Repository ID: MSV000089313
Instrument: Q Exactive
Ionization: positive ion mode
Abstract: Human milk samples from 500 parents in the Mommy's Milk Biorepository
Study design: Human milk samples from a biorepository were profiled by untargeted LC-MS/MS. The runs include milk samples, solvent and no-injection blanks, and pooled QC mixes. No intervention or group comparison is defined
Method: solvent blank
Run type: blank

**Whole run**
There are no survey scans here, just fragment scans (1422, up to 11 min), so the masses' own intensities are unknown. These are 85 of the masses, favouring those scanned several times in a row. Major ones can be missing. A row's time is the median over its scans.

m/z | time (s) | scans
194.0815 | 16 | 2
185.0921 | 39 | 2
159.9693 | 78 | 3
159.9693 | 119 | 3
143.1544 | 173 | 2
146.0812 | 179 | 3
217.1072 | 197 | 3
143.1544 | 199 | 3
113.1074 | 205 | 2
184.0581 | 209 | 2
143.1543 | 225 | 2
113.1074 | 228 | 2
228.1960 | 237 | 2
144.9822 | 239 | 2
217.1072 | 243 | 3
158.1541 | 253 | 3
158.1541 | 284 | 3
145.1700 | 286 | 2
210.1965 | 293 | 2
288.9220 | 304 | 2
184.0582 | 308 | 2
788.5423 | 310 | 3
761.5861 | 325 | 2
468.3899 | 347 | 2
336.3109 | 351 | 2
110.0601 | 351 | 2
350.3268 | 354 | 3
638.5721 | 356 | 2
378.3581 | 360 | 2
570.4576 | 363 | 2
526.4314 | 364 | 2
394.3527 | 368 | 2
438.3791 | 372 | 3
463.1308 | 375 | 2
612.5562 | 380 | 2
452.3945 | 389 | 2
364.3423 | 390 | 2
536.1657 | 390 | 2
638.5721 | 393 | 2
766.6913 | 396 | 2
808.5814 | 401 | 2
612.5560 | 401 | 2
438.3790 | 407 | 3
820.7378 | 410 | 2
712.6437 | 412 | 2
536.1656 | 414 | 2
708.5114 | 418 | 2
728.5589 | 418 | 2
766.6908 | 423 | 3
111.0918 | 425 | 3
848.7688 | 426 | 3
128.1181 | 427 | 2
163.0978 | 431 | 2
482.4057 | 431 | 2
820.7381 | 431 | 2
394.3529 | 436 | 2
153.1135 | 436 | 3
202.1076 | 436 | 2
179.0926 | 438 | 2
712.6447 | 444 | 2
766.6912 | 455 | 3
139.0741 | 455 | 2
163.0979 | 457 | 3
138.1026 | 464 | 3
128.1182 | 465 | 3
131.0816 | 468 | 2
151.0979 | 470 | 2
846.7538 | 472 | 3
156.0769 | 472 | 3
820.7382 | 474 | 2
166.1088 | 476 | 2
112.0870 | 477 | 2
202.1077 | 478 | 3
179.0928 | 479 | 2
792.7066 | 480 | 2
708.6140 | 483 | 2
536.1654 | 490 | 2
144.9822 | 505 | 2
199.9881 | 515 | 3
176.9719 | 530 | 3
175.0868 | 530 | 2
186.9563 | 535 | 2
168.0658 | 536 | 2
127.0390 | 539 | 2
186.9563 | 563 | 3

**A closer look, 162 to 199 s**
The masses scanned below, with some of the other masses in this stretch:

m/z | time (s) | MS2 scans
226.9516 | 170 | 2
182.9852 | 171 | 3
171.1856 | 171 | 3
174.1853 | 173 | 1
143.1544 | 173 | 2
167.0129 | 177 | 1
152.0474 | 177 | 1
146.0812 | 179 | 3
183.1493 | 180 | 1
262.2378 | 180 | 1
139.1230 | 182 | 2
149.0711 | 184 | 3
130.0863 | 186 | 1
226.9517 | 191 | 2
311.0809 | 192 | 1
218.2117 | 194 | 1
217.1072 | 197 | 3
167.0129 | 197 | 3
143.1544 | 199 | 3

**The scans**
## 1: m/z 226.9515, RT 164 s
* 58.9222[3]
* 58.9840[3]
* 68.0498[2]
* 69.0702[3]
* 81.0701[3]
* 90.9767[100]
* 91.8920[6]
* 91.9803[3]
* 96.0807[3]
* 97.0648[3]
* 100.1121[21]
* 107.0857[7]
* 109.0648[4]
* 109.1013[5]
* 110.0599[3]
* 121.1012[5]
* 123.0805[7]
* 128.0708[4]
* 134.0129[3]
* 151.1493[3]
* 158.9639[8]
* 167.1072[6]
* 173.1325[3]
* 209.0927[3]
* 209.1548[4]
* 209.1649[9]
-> Reads as salt cluster ion.

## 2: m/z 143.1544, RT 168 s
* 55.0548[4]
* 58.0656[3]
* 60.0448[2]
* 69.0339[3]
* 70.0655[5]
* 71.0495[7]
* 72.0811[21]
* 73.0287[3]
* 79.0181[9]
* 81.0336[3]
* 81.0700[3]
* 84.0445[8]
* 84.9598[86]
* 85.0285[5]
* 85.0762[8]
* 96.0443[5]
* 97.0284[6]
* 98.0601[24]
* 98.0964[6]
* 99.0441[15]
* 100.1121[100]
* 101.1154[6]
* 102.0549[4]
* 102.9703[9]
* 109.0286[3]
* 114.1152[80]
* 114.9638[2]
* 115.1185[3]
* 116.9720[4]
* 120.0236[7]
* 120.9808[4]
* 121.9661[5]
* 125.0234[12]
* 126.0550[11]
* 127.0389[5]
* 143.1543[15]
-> C8H19N2+; most likely C8H18N2 as [M+H]+. No structure assigned.
Assigned peaks: 70.0655 C4H8N+; 72.0811 C4H10N+; 85.0762 C4H9N2+; 98.0964 C6H12N+; 100.1121 C6H14N+; 143.1543 C8H19N2+ (precursor)

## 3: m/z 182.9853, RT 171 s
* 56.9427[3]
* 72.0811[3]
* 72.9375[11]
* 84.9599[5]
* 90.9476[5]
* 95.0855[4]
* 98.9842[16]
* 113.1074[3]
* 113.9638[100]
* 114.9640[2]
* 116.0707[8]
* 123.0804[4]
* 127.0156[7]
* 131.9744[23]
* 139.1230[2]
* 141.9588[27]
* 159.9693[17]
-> Reads as inorganic or metal-containing ion.

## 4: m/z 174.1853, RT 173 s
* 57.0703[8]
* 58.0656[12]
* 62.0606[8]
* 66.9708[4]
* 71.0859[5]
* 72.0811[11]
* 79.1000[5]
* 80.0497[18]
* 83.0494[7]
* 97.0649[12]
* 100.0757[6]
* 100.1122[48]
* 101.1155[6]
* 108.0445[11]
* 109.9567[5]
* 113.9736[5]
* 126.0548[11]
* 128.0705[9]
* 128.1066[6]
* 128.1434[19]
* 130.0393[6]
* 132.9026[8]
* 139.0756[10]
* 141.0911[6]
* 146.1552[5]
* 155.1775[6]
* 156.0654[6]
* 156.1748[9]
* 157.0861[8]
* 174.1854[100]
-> C10H24NO+; most likely C10H23NO as [M+H]+. No structure assigned.

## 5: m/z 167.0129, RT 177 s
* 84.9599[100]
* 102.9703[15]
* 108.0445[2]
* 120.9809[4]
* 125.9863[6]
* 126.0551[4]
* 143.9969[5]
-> Reads as inorganic or metal-containing ion.

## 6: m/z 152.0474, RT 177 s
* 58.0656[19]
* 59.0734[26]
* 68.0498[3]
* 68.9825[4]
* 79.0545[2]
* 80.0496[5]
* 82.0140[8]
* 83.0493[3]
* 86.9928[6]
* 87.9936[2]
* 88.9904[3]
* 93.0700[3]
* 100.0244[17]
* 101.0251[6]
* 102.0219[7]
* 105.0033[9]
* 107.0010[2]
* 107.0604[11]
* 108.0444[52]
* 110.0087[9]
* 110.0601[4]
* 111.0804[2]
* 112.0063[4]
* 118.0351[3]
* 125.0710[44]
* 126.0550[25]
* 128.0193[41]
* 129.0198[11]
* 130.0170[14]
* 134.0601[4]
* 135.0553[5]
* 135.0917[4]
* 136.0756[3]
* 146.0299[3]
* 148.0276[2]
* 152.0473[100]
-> Tentative composition C6H11KNO+. This ion alone may not settle the call. Much of the strong signal is not assigned to this ion.

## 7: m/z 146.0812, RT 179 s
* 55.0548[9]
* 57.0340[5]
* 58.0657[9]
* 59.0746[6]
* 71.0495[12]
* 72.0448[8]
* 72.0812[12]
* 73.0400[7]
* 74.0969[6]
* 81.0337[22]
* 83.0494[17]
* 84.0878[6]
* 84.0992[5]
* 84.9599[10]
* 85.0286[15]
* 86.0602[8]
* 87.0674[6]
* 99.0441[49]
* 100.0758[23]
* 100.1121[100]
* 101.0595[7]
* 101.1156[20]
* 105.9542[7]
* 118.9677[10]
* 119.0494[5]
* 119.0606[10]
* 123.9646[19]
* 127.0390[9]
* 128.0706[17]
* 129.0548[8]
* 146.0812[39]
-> Composition C6H12NO3+; not identified further.
Assigned peaks: 55.0548 C4H7+; 57.0340 C3H5O+; 58.0657 C3H8N+; 71.0495 C4H7O+; 72.0448 C3H6NO+; 72.0812 C4H10N+; 74.0969 C4H12N+; 81.0337 C5H5O+; 83.0494 C5H7O+; 85.0286 C4H5O2+; 86.0602 C4H8NO+; 99.0441 C5H7O2+; 100.0758 C5H10NO+; 101.0595 C5H9O2+; 128.0706 C6H10NO2+; 129.0548 C6H9O3+; 146.0812 C6H12NO3+ (precursor)
Structure candidates for C6H11NO3 [M+H]+, most likely first: 5-oxo-norleucine, CC(=O)CCC(N)C(=O)O (0.09); 6-amino-2-oxohexanoic acid, NCCCCC(=O)C(=O)O (0.03); other (0.88)

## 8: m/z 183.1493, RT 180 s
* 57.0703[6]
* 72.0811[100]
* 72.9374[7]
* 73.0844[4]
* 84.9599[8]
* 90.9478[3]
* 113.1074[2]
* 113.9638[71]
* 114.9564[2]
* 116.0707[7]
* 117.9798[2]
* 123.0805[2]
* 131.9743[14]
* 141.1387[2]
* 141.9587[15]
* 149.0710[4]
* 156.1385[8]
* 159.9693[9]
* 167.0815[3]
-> C10H19N2O+; most likely C10H18N2O as [M+H]+. No structure assigned.
Assigned peaks: 57.0703 C4H9+; 72.0811 C4H10N+; 156.1385 C9H18NO+

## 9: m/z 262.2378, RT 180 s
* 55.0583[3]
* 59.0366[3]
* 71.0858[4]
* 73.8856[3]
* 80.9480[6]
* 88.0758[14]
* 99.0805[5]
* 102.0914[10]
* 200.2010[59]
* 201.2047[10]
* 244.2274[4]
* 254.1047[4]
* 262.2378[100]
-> [M+H]+ of C14H31NO3; best candidate, uncertain: 2-[2-(2-hydroxyethoxy)ethyl-octylamino]ethanol, CCCCCCCCN(CCO)CCOCCO.
Assigned peaks: 71.0858 C5H11+; 88.0758 C4H10NO+; 99.0805 C6H11O+; 102.0914 C5H12NO+; 200.2010 C12H26NO+; 244.2274 C14H30NO2+; 262.2378 C14H32NO3+ (precursor)
Structure candidates for C14H31NO3 [M+H]+, most likely first: 2-[2-(2-hydroxyethoxy)ethyl-octylamino]ethanol, CCCCCCCCN(CCO)CCOCCO (0.68); other (0.32)

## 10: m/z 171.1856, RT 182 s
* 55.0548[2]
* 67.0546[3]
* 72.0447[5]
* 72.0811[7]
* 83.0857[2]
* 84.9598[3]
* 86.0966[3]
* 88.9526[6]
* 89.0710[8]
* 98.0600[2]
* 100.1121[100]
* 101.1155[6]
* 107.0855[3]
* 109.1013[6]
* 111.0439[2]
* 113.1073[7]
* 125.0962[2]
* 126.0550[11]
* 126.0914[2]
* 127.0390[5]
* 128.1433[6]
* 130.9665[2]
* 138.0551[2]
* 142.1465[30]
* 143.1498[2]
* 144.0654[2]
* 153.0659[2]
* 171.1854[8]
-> C10H23N2+; most likely C10H22N2 as [M+H]+. No structure assigned.
Assigned peaks: 72.0811 C4H10N+; 100.1121 C6H14N+; 113.1073 C6H13N2+; 128.1433 C8H18N+; 171.1854 C10H23N2+ (precursor)

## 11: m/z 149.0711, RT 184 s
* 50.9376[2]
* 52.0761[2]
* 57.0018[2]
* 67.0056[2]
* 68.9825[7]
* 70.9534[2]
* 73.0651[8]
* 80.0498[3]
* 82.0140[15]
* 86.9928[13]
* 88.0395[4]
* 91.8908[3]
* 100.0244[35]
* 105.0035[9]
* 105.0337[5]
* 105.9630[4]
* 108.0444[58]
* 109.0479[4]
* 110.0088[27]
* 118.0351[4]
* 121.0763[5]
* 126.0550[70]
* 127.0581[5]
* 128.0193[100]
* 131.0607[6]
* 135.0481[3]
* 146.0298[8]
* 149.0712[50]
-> Tentative composition C8H9N2O+. A better scan would help confirm this. Much of the strong signal is not assigned to this ion.

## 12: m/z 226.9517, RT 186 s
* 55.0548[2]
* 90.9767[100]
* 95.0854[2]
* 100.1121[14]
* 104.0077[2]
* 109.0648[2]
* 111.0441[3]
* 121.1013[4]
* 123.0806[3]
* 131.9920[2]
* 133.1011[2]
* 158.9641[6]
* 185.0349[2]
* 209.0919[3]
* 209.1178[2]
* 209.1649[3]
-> Reads as salt cluster ion.

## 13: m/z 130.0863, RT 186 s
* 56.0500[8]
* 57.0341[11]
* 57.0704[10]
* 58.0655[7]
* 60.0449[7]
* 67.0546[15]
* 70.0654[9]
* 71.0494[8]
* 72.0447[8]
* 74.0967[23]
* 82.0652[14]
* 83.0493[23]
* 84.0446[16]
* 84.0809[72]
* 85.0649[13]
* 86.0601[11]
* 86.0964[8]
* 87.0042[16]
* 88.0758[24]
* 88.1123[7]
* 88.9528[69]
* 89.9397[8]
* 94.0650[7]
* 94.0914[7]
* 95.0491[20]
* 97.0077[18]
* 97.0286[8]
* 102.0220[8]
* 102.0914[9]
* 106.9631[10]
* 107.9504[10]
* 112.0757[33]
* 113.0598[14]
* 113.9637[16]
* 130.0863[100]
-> C6H12NO2+; most likely C6H11NO2 as [M+H]+. No structure assigned.
Assigned peaks: 56.0500 C3H6N+; 57.0341 C3H5O+; 57.0704 C4H9+; 58.0655 C3H8N+; 60.0449 C2H6NO+; 67.0546 C5H7+; 70.0654 C4H8N+; 71.0494 C4H7O+; 72.0447 C3H6NO+; 74.0967 C4H12N+; 82.0652 C5H8N+; 83.0493 C5H7O+; 84.0446 C4H6NO+; 84.0809 C5H10N+; 85.0649 C5H9O+; 86.0601 C4H8NO+; 86.0964 C5H12N+; 88.0758 C4H10NO+; 94.0650 C6H8N+; 95.0491 C6H7O+; 102.0914 C5H12NO+; 112.0757 C6H10NO+; 113.0598 C6H9O2+; 130.0863 C6H12NO2+ (precursor)

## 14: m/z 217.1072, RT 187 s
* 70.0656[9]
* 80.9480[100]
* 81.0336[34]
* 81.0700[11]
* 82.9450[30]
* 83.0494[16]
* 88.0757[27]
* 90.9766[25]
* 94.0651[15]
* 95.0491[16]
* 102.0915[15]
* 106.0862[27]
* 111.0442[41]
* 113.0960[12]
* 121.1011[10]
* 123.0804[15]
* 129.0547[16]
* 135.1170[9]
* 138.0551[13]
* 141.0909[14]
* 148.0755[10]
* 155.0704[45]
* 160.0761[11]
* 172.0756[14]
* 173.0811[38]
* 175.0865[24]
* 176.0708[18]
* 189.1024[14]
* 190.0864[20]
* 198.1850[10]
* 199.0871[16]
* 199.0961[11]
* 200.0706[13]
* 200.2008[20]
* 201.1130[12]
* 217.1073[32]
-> Tentative composition C10H17O5+. A better scan would help confirm this. Much of the strong signal is not assigned to this ion.

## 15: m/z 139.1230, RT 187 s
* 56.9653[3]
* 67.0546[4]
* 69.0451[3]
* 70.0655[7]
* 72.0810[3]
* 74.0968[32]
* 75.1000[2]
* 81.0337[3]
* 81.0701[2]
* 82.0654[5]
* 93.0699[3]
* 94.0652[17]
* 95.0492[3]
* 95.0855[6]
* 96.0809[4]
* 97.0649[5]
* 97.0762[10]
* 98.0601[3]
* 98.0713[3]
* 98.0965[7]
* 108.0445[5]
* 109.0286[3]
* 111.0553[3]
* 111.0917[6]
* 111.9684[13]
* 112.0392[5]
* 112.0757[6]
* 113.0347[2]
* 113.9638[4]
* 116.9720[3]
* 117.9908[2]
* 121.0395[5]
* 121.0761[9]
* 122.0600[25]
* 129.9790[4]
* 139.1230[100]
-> Tentative composition C8H15N2+.
Assigned peaks: 67.0546 C5H7+; 69.0451 C3H5N2+; 70.0655 C4H8N+; 72.0810 C4H10N+; 74.0968 C4H12N+; 81.0701 C6H9+; 82.0654 C5H8N+; 93.0699 C7H9+; 94.0652 C6H8N+; 95.0855 C7H11+; 96.0809 C6H10N+; 97.0762 C5H9N2+; 98.0965 C6H12N+; 111.0917 C6H11N2+; 139.1230 C8H15N2+ (precursor)

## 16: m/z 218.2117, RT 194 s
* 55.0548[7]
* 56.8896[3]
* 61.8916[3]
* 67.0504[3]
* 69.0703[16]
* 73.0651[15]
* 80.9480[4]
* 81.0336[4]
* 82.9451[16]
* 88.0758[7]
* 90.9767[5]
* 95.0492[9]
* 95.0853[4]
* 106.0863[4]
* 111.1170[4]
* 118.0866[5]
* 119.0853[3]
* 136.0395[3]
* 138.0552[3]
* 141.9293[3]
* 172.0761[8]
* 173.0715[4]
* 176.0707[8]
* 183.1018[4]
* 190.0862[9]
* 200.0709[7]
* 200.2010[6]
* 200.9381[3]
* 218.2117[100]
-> Tentative composition C12H28NO2+.

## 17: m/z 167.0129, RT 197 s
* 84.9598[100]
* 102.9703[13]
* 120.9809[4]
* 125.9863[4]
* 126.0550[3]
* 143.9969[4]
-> Reads as inorganic or metal-containing ion.

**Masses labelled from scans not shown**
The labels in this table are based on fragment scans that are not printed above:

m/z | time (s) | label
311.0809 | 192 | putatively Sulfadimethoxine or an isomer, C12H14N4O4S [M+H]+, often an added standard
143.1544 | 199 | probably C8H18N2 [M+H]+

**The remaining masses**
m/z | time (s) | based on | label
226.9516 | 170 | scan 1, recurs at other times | probably a salt cluster ion (perhaps background, or a peak's tail)
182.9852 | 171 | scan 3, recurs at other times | probably an inorganic or metal-containing ion (perhaps background, or a peak's tail)
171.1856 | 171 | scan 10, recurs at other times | probably C10H22N2 [M+H]+ (perhaps background, or a peak's tail)
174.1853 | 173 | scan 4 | probably C10H23NO [M+H]+
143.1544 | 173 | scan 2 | probably C8H18N2 [M+H]+
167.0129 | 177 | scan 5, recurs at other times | probably an inorganic or metal-containing ion (perhaps background, or a peak's tail)
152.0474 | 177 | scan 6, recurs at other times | tentatively C6H11KNO+ (the spectrum may be mixed) (perhaps background, or a peak's tail)
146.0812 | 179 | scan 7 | C6H12NO3+
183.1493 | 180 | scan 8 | probably C10H18N2O [M+H]+
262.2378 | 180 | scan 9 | tentatively 2-[2-(2-hydroxyethoxy)ethyl-octylamino]ethanol, C14H31NO3 [M+H]+, usually a lab contaminant
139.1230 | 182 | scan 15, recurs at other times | tentatively C8H15N2+ (perhaps background, or a peak's tail)
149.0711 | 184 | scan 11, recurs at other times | tentatively C8H9N2O+ (the spectrum may be mixed) (perhaps background, or a peak's tail)
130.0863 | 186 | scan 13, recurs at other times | probably C6H11NO2 [M+H]+ (perhaps background, or a peak's tail)
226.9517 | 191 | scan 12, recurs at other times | probably a salt cluster ion (perhaps background, or a peak's tail)
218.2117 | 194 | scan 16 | tentatively C12H28NO2+
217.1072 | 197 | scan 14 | tentatively C10H17O5+ (the spectrum may be mixed)
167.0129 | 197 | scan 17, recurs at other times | probably an inorganic or metal-containing ion (perhaps background, or a peak's tail)